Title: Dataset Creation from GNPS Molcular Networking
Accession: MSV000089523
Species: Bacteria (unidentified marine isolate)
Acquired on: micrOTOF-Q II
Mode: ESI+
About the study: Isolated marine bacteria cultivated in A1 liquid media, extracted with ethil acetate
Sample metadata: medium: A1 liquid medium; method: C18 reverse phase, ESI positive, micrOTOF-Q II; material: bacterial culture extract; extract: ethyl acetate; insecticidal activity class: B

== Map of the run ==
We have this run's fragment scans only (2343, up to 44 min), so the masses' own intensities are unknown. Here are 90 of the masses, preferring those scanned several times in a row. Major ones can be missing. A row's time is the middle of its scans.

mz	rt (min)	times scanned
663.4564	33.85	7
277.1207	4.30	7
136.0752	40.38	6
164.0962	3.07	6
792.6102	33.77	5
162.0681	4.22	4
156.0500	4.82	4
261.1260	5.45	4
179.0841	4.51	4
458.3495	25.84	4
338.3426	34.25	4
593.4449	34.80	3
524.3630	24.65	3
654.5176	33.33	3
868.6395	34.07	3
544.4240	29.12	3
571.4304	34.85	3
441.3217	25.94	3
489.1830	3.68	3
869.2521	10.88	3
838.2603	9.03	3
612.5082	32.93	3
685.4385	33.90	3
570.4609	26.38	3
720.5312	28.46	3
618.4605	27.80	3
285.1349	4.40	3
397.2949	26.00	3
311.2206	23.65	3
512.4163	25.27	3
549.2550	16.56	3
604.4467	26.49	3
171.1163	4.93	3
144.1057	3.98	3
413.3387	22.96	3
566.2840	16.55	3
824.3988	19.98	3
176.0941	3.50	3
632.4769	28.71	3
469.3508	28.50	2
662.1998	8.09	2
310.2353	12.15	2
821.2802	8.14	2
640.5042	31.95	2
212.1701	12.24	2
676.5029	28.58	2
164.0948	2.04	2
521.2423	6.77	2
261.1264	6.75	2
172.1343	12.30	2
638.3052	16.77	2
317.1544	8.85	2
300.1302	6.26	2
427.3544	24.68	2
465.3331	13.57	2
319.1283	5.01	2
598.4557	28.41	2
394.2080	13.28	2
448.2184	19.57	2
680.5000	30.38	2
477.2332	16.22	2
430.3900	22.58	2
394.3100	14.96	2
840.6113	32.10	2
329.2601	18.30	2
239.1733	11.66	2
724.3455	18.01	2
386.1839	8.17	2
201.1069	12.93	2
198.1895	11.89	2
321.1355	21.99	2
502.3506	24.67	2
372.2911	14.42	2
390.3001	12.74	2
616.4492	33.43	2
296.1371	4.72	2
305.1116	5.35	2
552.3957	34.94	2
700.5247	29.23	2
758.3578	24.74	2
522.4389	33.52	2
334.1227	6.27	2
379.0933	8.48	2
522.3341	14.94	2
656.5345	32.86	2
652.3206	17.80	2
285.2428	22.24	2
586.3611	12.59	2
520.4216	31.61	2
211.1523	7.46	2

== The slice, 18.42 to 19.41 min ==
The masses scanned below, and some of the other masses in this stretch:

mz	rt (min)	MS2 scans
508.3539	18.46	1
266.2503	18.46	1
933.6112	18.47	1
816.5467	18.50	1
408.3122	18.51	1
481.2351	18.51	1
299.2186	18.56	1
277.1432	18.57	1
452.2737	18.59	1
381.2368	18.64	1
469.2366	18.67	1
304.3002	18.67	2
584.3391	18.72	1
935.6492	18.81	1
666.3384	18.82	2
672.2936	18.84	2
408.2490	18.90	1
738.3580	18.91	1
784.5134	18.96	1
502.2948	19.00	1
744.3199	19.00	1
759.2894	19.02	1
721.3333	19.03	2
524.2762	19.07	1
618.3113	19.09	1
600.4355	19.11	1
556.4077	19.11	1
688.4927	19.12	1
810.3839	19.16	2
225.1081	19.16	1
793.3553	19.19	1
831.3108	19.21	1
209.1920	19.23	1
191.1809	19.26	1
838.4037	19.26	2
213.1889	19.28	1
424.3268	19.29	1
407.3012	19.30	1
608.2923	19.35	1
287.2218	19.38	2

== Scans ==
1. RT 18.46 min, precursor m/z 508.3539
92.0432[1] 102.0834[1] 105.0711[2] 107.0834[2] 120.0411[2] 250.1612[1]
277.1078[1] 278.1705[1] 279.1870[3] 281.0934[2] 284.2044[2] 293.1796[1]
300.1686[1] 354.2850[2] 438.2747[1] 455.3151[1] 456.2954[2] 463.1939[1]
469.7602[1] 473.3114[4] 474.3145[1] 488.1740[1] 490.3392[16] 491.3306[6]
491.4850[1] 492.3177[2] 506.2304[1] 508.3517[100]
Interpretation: Losses from the precursor: H2O to 490.3392, H2O + NH3 to 473.3114.

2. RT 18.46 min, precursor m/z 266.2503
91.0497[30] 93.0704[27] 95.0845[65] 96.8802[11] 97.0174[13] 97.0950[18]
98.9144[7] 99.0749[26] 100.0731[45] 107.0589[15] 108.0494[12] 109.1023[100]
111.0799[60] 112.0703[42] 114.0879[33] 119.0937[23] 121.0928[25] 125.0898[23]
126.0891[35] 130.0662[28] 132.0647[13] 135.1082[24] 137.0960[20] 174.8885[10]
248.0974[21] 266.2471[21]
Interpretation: Small ions: 109.1023 C8H13+, 93.0704 C7H9+. Candidate ion formulas, none certain: C17H32NO+ 0.23.

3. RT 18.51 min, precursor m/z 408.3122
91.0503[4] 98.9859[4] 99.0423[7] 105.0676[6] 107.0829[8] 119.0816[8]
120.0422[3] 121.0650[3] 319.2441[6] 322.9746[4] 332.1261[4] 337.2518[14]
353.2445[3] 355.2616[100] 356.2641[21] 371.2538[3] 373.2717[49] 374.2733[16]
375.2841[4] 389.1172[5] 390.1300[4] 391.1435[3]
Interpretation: Likely formula C24H38O4 ([M+NH4]+, ion C24H42NO4+). (p = 0.95).
Assigned peaks: 99.0423: C5H7O2+; 105.0676: C8H9+; 319.2441: C24H31+; 337.2518: C24H33O+; 355.2616: C24H35O2+ (loss of 2 H2O + NH3); 373.2717: C24H37O3+ (loss of H2O + NH3)

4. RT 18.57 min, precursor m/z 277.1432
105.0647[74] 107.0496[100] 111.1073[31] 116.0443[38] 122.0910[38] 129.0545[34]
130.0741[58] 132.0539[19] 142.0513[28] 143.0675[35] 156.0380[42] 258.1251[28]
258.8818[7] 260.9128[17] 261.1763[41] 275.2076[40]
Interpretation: Tentative composition C16H21O4+. Another ion of the same compound would help confirm this. Some main peaks are unassigned, so the spectrum may be mixed.

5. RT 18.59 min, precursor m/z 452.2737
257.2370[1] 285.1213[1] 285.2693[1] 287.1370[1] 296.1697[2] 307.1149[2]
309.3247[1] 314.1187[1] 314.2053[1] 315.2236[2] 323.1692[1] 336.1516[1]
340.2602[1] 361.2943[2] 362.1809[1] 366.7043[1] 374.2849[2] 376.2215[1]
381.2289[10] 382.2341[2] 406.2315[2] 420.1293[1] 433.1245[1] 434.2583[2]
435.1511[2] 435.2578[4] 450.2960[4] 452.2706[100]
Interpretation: Losses from the precursor: H2O to 434.2583, C2H6O to 406.2315.

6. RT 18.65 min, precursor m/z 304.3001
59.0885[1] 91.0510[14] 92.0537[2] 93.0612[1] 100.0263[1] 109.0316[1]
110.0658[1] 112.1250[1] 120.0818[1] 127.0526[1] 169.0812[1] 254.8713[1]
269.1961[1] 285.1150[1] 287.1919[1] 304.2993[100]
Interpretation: Composition C21H38N+; not identified further. A better scan would help confirm this.

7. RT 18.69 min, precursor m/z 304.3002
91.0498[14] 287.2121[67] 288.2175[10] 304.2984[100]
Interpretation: Composition C21H38N+; not identified further. A better scan would help confirm this.

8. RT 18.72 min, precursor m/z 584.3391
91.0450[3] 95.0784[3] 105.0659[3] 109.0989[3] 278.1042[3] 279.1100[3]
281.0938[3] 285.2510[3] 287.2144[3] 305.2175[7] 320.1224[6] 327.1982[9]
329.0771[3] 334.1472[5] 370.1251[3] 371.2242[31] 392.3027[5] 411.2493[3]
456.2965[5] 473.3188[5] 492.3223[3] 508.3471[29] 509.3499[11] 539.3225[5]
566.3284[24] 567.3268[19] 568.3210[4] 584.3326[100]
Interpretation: Losses from the precursor: H2O to 566.3284. Candidate ion formulas, none certain: C27H55NO8PS+ 0.10.

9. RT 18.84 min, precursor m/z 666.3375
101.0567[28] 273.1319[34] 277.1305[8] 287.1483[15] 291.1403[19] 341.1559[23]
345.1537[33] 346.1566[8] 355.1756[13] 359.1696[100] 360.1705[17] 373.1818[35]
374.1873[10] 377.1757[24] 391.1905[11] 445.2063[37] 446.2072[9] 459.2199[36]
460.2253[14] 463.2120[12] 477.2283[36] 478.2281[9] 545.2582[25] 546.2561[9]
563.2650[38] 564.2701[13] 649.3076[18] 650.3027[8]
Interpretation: Losses from the precursor: NH3 to 649.3076. Candidate ion formulas, none certain: C30H52NO15+ 0.23; C36H48N3O9+ 0.17; C29H52N3O14+ 0.11.

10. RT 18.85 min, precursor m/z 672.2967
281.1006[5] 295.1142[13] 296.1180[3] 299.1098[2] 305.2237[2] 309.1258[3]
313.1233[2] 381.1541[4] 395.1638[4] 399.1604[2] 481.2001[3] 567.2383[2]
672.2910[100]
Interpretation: Candidate ion formulas, none certain: C42H42NO7+ 0.11.

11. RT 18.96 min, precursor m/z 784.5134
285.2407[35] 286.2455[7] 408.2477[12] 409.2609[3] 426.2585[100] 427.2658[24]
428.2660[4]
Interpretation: Tentative composition C42H75NO10P+. (p = 0.53).
Assigned peaks: 285.2407: C17H33O3+

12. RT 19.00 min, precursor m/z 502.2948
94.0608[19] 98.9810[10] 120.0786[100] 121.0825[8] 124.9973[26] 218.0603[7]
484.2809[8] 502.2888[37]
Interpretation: Candidate ion formulas, none certain: C24H44N3O6S+ 0.35.

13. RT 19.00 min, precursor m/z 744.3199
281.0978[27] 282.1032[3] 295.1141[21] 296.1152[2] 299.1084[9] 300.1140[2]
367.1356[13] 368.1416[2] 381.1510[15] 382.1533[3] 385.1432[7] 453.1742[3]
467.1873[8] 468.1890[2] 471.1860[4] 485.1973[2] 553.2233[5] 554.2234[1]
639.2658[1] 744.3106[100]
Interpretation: Candidate ion formulas, none certain: C45H46NO9+ 0.10; C38H50NO14+ 0.09.

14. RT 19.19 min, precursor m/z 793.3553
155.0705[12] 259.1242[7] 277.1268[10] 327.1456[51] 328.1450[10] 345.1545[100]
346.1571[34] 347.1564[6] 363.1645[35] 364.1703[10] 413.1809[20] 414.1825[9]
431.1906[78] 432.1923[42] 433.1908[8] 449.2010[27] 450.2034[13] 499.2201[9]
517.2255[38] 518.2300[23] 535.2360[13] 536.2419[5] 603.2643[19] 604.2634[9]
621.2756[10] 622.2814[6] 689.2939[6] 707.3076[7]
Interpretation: Tentatively CC(O)CC(=O)OC(C)CC(=O)OC(C)CC(=O)OC(C)CC(=O)OC(C)CC(=O)OC(C)CC(=O)OC(C)CC(=O)OC(C)CC(=O)OC(C)CC(=O)O (C36H56O19, [M+H]+). (p = 0.59).
Ranked candidates for C36H56O19 [M+H]+: 0.59 CC(O)CC(=O)OC(C)CC(=O)OC(C)CC(=O)OC(C)CC(=O)OC(C)CC(=O)OC(C)CC(=O)OC(C)CC(=O)OC(C)CC(=O)OC(C)CC(=O)O; 0.41 none of these
Assigned peaks: 155.0705: C8H11O3+; 277.1268: C12H21O7+; 327.1456: C16H23O7+; 345.1545: C16H25O8+; 363.1645: C16H27O9+; 413.1809: C20H29O9+; 431.1906: C20H31O10+; 449.2010: C20H33O11+; 499.2201: C24H35O11+; 517.2255: C24H37O12+; 535.2360: C24H39O13+; 603.2643: C28H43O14+ (loss of C8H14O5); 621.2756: C28H45O15+ (loss of C8H12O4); 689.2939: C32H49O16+ (loss of C4H8O3); 707.3076: C32H51O17+ (loss of C4H6O2)

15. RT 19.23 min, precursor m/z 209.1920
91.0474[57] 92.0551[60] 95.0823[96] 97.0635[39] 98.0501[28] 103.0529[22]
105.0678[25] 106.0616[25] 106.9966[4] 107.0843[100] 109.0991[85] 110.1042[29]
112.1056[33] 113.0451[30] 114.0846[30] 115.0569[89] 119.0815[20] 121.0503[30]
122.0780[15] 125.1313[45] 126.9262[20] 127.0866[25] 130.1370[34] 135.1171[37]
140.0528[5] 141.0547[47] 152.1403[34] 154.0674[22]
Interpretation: Small ions: 135.1171 C10H15+.

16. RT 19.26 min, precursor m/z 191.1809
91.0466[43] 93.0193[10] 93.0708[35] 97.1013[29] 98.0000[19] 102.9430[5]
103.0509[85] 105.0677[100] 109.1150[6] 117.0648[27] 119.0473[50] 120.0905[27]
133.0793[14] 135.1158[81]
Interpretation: Small ions: 97.1013 C7H13+, 93.0708 C7H9+.

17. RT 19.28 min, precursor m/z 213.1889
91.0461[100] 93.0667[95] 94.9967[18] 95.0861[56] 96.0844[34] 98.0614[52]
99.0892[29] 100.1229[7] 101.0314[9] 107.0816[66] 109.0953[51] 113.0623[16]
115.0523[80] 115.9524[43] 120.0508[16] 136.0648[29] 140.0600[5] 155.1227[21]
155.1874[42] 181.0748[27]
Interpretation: Unassigned.

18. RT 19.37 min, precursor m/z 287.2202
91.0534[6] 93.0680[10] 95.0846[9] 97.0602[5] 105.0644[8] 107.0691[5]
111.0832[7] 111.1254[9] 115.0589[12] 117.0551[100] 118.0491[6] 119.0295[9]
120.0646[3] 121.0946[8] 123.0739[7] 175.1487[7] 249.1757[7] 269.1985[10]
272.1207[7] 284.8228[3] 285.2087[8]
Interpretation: Candidate ion formulas, none certain: C16H31O4+ 0.20.

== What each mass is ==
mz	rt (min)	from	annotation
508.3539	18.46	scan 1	unlabelled
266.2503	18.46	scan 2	unlabelled
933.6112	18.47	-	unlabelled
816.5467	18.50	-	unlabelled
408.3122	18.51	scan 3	probably C24H38O4 [M+NH4]+
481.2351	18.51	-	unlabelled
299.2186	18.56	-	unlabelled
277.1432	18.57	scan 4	tentatively C16H21O4+ (the spectrum may be mixed)
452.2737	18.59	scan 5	unlabelled
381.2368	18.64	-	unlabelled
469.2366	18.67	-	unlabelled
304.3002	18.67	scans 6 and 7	probably C21H38N+
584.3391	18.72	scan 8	unlabelled
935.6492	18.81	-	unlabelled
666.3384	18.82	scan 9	unlabelled
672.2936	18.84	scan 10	unlabelled
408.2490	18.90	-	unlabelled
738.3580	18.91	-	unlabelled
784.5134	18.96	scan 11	tentatively C42H75NO10P+
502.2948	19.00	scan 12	unlabelled
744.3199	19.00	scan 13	unlabelled
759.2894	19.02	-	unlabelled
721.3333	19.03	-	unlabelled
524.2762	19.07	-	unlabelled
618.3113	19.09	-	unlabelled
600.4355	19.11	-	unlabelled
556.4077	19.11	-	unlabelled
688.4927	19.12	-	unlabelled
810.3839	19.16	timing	probably [M+NH4]+ of the molecule that gives 793.3553 (C36H56O19), usually a lab contaminant
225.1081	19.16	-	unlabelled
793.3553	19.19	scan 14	tentatively CC(O)CC(=O)OC(C)CC(=O)OC(C)CC(=O)OC(C)CC(=O)OC(C)CC(=O)OC(C)CC(=O)OC(C)CC(=O)OC(C)CC(=O)OC(C)CC(=O)O, C36H56O19 [M+H]+, usually a lab contaminant
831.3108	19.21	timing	probably [M+K]+ of the molecule that gives 793.3553 (C36H56O19), usually a lab contaminant
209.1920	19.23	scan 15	unlabelled
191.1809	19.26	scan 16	unlabelled
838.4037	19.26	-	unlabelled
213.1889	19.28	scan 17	unlabelled
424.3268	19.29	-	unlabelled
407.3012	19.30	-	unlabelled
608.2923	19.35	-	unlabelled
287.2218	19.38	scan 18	unlabelled

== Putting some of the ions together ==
- At 19.19 min, 3 masses probably come from one molecule, tentatively CC(O)CC(=O)OC(C)CC(=O)OC(C)CC(=O)OC(C)CC(=O)OC(C)CC(=O)OC(C)CC(=O)OC(C)CC(=O)OC(C)CC(=O)OC(C)CC(=O)O (C36H56O19), usually a lab contaminant: 793.3553 [M+H]+, 810.3839 [M+NH4]+ and 831.3108 [M+K]+.